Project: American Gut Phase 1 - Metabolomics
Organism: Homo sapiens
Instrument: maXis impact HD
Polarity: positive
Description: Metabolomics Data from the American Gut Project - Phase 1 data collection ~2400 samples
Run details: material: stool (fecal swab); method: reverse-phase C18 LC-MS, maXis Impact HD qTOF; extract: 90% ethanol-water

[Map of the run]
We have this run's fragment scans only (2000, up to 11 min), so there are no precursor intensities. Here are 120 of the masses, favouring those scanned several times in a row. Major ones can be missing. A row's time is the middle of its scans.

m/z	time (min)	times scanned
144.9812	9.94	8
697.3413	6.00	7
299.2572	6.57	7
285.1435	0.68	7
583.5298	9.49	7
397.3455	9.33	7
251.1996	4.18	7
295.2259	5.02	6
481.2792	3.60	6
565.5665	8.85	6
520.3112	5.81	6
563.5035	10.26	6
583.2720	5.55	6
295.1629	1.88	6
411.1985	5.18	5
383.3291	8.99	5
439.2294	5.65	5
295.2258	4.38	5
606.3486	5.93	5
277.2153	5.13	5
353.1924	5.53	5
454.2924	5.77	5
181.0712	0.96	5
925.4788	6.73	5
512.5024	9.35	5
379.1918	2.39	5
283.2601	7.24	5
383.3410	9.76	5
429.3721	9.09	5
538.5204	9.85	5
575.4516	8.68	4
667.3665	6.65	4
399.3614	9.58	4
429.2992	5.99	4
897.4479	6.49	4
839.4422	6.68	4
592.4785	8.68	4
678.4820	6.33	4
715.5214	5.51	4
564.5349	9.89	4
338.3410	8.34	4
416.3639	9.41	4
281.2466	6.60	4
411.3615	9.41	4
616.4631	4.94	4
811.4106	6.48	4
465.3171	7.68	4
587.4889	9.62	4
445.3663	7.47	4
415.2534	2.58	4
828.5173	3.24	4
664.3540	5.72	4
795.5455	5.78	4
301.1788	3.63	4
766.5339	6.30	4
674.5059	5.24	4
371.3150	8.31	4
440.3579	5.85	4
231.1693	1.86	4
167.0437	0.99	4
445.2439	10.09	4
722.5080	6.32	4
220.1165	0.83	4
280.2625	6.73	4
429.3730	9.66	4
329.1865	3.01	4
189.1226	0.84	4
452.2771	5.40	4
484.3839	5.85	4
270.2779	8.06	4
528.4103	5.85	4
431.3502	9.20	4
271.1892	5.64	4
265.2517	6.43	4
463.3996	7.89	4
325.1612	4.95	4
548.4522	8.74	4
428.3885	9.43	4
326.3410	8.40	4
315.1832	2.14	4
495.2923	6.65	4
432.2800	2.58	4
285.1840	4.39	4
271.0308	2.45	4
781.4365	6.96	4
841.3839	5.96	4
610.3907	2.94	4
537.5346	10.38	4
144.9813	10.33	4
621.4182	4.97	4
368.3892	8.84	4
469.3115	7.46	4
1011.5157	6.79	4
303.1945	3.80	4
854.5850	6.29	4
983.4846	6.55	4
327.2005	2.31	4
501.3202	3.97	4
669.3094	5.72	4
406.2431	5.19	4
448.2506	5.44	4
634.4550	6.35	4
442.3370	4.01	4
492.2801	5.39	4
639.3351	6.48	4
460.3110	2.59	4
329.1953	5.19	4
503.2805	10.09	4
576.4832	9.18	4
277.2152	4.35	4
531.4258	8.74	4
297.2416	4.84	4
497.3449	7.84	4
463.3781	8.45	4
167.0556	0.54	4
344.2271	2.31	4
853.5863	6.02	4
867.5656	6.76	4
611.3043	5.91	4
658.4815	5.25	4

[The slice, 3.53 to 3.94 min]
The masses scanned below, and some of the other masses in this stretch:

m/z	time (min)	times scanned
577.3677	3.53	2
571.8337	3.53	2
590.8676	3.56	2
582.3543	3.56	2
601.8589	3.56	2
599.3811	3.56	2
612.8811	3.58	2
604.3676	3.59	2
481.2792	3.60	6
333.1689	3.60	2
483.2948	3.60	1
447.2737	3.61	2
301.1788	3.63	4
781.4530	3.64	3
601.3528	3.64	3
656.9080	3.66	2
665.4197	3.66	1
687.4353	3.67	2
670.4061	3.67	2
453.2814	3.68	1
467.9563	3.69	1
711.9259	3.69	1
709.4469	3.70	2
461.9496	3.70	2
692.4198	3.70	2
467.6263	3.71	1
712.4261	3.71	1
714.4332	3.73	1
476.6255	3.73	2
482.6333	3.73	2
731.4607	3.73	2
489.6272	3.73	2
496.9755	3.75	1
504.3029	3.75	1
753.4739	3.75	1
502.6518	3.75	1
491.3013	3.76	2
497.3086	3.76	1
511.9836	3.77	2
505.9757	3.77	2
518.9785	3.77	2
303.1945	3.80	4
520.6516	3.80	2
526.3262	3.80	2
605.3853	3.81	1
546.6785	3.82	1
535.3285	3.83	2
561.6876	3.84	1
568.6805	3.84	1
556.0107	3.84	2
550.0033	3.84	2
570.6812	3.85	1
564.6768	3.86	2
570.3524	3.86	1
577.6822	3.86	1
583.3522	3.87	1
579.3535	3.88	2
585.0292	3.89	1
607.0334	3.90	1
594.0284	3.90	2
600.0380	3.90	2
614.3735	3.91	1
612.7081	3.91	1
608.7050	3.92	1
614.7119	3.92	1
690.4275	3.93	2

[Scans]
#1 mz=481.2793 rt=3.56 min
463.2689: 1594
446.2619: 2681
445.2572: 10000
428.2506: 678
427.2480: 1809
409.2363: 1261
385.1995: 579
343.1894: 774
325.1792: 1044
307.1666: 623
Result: Ion formula probably C26H41O8+.

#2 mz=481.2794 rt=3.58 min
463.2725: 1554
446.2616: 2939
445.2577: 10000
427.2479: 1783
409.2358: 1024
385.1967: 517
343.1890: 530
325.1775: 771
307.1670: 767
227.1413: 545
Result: Ion formula probably C26H41O8+.

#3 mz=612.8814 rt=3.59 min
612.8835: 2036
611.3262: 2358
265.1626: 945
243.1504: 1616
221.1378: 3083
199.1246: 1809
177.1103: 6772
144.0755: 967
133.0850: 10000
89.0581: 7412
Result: Small ions: 144.0755 C5H10N3O2+, 133.0850 C6H13O3+. Possible markers: 133.0850 (polyethylene glycol unit).

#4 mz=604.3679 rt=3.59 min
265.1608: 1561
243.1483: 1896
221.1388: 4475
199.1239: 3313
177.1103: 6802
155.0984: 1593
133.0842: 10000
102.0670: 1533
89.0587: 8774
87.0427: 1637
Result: Ion formula probably C30H54NO11+. A better scan would help confirm this.
Peaks: 221.1388 C13H19NO2+•; 177.1103 C8H17O4+; 133.0842 C6H13O3+; 89.0587 C4H9O2+; 87.0427 C4H7O2+

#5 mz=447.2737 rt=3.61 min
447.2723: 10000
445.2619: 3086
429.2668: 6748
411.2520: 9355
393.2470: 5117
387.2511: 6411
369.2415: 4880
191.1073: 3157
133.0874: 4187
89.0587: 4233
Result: Ion formula probably C26H39O6+. A better scan would help confirm this.

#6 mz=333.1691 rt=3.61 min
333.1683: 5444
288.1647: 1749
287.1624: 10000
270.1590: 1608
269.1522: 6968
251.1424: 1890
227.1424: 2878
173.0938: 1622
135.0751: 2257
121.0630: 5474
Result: The ion is C19H25O5+. A better scan would help confirm this.
Peaks: 333.1683 precursor; 287.1624 C18H23O3+ (CH2O2 lost); 270.1590 C18H22O2+•; 269.1522 C18H21O2+ (CH2O2 + H2O lost); 173.0938 C12H13O+ (C7H12O4 lost); 121.0630 C8H9O+

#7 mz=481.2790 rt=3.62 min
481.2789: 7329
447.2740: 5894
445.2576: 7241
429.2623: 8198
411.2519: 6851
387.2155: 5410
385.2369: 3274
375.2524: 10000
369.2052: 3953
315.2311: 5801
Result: No annotation.

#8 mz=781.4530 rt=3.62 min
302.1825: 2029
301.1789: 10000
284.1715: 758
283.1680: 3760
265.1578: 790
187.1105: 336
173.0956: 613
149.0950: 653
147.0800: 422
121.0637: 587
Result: Small ions: 149.0950 C10H13O+, 121.0637 C8H9O+.

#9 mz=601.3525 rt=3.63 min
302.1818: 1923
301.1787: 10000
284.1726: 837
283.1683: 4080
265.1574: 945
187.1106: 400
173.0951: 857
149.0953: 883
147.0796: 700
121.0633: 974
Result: The ion is C38H49O6+. Likely class: Steroids and steroid derivatives.
Peaks: 301.1787 C19H25O3+; 265.1574 C19H21O+; 187.1106 C13H15O+; 173.0951 C12H13O+; 149.0953 C10H13O+; 147.0796 C10H11O+; 121.0633 C8H9O+

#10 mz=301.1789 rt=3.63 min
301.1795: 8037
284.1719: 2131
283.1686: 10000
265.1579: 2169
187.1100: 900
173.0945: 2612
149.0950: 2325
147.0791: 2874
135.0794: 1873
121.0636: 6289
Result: Small ions: 149.0950 C10H13O+, 135.0794 C9H11O+, 121.0636 C8H9O+.

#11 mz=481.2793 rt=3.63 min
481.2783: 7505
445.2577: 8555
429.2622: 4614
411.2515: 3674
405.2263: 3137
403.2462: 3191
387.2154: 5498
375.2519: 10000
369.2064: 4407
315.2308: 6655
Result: Mass differences fit 2 H2O to 445.2577.

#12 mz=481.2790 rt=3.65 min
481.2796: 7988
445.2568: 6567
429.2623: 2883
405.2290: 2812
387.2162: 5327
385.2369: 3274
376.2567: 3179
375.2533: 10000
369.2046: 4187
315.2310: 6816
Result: Mass differences fit 2 H2O to 445.2568.

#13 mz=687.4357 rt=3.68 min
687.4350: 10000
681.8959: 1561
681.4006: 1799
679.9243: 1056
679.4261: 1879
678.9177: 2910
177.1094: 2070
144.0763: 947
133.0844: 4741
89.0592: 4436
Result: Small ions: 89.0592 C4H9O2+. Possible markers: 89.0592 (polyethylene glycol unit).

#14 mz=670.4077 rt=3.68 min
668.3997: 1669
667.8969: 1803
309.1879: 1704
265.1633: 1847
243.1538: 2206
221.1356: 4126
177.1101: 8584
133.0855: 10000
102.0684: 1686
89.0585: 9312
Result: Small ions: 133.0855 C6H13O3+, 89.0585 C4H9O2+. Possible markers: 133.0855 (polyethylene glycol unit), 89.0585 (polyethylene glycol unit).

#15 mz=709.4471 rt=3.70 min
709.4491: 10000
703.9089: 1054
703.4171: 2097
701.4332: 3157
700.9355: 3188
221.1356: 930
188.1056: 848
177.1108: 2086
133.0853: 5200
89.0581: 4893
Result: Small ions: 133.0853 C6H13O3+. Possible markers: 133.0853 (polyethylene glycol unit).

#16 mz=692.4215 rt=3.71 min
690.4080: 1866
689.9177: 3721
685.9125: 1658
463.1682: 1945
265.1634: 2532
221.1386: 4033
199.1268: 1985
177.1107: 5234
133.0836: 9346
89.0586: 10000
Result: Ion formula probably C34H62NO13+. A better scan would help confirm this.

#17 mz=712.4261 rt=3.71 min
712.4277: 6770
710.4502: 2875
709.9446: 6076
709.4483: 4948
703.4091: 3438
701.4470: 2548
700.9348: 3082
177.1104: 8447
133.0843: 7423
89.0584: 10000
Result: Small ions: 89.0584 C4H9O2+. Possible markers: 89.0584 (polyethylene glycol unit).

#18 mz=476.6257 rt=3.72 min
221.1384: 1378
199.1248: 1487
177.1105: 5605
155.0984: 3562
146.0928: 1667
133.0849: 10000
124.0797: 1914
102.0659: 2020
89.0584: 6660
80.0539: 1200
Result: Small ions: 133.0849 C6H13O3+, 89.0584 C4H9O2+. Possible markers: 133.0849 (polyethylene glycol unit), 89.0584 (polyethylene glycol unit).

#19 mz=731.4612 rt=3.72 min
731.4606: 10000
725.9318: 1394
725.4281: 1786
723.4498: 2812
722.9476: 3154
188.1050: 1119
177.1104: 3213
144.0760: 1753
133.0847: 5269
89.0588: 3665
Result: Small ions: 133.0847 C6H13O3+, 89.0588 C4H9O2+. Possible markers: 133.0847 (polyethylene glycol unit), 89.0588 (polyethylene glycol unit).

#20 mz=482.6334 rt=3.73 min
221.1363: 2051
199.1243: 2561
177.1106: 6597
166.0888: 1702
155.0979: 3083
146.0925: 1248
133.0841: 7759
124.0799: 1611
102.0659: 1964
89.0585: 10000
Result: Small ions: 89.0585 C4H9O2+. Possible markers: 89.0585 (polyethylene glycol unit).

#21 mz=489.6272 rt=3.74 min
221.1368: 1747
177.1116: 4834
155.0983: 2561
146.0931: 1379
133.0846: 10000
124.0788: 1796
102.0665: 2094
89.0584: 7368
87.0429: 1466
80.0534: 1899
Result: Small ions: 133.0846 C6H13O3+, 89.0584 C4H9O2+, 87.0429 C4H7O2+. Possible markers: 133.0846 (polyethylene glycol unit), 89.0584 (polyethylene glycol unit).

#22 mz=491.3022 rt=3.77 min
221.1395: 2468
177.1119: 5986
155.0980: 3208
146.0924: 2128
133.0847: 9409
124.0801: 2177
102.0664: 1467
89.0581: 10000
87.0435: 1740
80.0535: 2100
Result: Small ions: 133.0847 C6H13O3+, 87.0435 C4H7O2+. Possible markers: 133.0847 (polyethylene glycol unit).

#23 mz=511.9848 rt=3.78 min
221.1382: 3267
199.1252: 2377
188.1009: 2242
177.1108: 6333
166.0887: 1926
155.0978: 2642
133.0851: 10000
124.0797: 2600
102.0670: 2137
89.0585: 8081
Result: Small ions: 133.0851 C6H13O3+, 89.0585 C4H9O2+. Possible markers: 133.0851 (polyethylene glycol unit), 89.0585 (polyethylene glycol unit).

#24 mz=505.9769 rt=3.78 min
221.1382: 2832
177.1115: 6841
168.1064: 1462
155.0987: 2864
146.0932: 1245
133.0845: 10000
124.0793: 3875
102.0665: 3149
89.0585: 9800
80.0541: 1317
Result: Small ions: 89.0585 C4H9O2+. Possible markers: 89.0585 (polyethylene glycol unit).

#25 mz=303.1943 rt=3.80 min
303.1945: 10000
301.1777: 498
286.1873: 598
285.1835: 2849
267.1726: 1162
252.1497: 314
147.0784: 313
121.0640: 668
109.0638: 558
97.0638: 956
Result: The ion is C19H27O3+.
Peaks: 303.1945 precursor; 285.1835 C19H25O2+ (H2O lost); 267.1726 C19H23O+ (2 H2O lost); 252.1497 C18H20O+•; 147.0784 C10H11O+ (C9H16O2 lost); 121.0640 C8H9O+ (C11H18O2 lost); 109.0638 C7H9O+ (C12H18O2 lost); 97.0638 C6H9O+

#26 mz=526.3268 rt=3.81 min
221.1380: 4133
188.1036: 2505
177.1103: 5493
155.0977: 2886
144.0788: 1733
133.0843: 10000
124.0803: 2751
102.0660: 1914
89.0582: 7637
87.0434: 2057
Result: Small ions: 144.0788 C10H10N+, 89.0582 C4H9O2+, 87.0434 C4H7O2+. Possible markers: 89.0582 (polyethylene glycol unit).

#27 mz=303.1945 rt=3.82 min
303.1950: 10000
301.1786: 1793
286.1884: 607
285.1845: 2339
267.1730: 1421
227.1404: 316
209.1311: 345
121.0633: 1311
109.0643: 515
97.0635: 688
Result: Mass differences fit 2 H2O to 267.1730. Small ions: 109.0643 C7H9O+.

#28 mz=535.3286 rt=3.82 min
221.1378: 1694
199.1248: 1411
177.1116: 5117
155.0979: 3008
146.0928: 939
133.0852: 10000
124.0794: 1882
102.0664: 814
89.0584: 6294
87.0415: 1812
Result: Small ions: 133.0852 C6H13O3+, 89.0584 C4H9O2+. Possible markers: 133.0852 (polyethylene glycol unit), 89.0584 (polyethylene glycol unit).

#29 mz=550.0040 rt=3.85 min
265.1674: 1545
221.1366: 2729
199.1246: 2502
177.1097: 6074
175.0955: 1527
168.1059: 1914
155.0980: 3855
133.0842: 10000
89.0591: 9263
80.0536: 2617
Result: Small ions: 89.0591 C4H9O2+. Possible markers: 89.0591 (polyethylene glycol unit).

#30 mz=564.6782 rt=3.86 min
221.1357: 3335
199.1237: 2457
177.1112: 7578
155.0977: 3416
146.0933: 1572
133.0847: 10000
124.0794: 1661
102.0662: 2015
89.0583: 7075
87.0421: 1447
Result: Small ions: 133.0847 C6H13O3+, 89.0583 C4H9O2+. Possible markers: 133.0847 (polyethylene glycol unit), 89.0583 (polyethylene glycol unit).

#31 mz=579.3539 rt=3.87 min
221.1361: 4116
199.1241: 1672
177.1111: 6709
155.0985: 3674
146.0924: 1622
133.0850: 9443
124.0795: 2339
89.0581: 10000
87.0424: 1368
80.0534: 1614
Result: Ion formula probably C32H51O9+. A better scan would help confirm this.
Peaks: 87.0424 C4H7O2+

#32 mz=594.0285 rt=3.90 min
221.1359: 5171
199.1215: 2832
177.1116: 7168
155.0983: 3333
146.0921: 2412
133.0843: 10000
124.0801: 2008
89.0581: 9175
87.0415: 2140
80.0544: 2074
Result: Ion formula probably C25H20BrF3N3O4S+. This ion alone may not settle the call.

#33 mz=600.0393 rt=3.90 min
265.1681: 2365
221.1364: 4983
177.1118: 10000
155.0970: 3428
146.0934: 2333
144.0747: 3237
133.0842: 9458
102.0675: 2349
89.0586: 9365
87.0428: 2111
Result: Small ions: 89.0586 C4H9O2+, 87.0428 C4H7O2+. Possible markers: 89.0586 (polyethylene glycol unit).

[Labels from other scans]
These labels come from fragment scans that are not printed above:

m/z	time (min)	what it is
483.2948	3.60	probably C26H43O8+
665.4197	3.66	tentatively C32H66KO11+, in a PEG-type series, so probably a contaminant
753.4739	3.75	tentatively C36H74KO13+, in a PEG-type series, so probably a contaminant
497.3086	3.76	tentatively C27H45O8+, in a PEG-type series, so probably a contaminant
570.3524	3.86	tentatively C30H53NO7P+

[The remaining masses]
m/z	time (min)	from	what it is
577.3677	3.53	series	likely a PEG-type polymer or detergent, in a series with steps of C2H4O
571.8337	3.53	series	likely a PEG-type polymer or detergent, in a series with steps of C2H4O
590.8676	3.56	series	likely a PEG-type polymer or detergent, in a series with steps of C2H4O
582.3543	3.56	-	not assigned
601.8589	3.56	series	likely a PEG-type polymer or detergent, in a series with steps of C2H4O
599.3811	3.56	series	likely a PEG-type polymer or detergent, in a series with steps of C2H4O
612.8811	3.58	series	likely a PEG-type polymer or detergent, in a series with steps of C2H4O
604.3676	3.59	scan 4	tentatively C30H54NO11+
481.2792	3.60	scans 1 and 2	tentatively C26H41O8+
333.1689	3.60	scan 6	probably C19H25O5+
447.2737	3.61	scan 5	tentatively C26H39O6+, in a PEG-type series, so probably a contaminant
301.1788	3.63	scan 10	not assigned
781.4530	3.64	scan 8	not assigned
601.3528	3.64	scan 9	C38H49O6+
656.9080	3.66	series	likely a PEG-type polymer or detergent, in a series with steps of C2H4O
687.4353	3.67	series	likely a PEG-type polymer or detergent, in a series with steps of C2H4O
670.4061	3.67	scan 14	not assigned
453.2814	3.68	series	likely a PEG-type polymer or detergent, in a series with steps of C2H4O
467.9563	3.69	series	likely a PEG-type polymer or detergent, in a series with steps of C2H4O
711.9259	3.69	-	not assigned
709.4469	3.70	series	likely a PEG-type polymer or detergent, in a series with steps of C2H4O
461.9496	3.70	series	likely a PEG-type polymer or detergent, in a series with steps of C2H4O
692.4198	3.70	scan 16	tentatively C34H62NO13+
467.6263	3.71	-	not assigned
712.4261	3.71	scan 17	not assigned
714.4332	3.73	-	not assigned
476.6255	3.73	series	likely a PEG-type polymer or detergent, in a series with steps of C2H4O
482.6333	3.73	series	likely a PEG-type polymer or detergent, in a series with steps of C2H4O
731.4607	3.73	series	likely a PEG-type polymer or detergent, in a series with steps of C2H4O
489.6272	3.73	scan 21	not assigned
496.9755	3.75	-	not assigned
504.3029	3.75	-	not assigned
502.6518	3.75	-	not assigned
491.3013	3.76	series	likely a PEG-type polymer or detergent, in a series with steps of C2H4O
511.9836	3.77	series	likely a PEG-type polymer or detergent, in a series with steps of C2H4O
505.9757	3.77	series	likely a PEG-type polymer or detergent, in a series with steps of C2H4O
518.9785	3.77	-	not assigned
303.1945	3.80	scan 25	C19H27O3+
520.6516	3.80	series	likely a PEG-type polymer or detergent, in a series with steps of C2H4O
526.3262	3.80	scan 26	not assigned
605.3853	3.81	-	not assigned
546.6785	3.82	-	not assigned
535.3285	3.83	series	likely a PEG-type polymer or detergent, in a series with steps of C2H4O
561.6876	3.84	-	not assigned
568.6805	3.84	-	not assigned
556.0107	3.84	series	likely a PEG-type polymer or detergent, in a series with steps of C2H4O
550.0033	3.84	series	likely a PEG-type polymer or detergent, in a series with steps of C2H4O
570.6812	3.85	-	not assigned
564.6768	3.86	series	likely a PEG-type polymer or detergent, in a series with steps of C2H4O
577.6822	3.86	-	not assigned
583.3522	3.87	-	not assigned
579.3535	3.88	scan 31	tentatively C32H51O9+, in a PEG-type series, so probably a contaminant
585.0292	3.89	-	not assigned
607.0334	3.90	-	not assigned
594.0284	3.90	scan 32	tentatively C25H20BrF3N3O4S+
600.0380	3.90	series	likely a PEG-type polymer or detergent, in a series with steps of C2H4O
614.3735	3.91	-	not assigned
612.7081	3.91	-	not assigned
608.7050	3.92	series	likely a PEG-type polymer or detergent, in a series with steps of C2H4O
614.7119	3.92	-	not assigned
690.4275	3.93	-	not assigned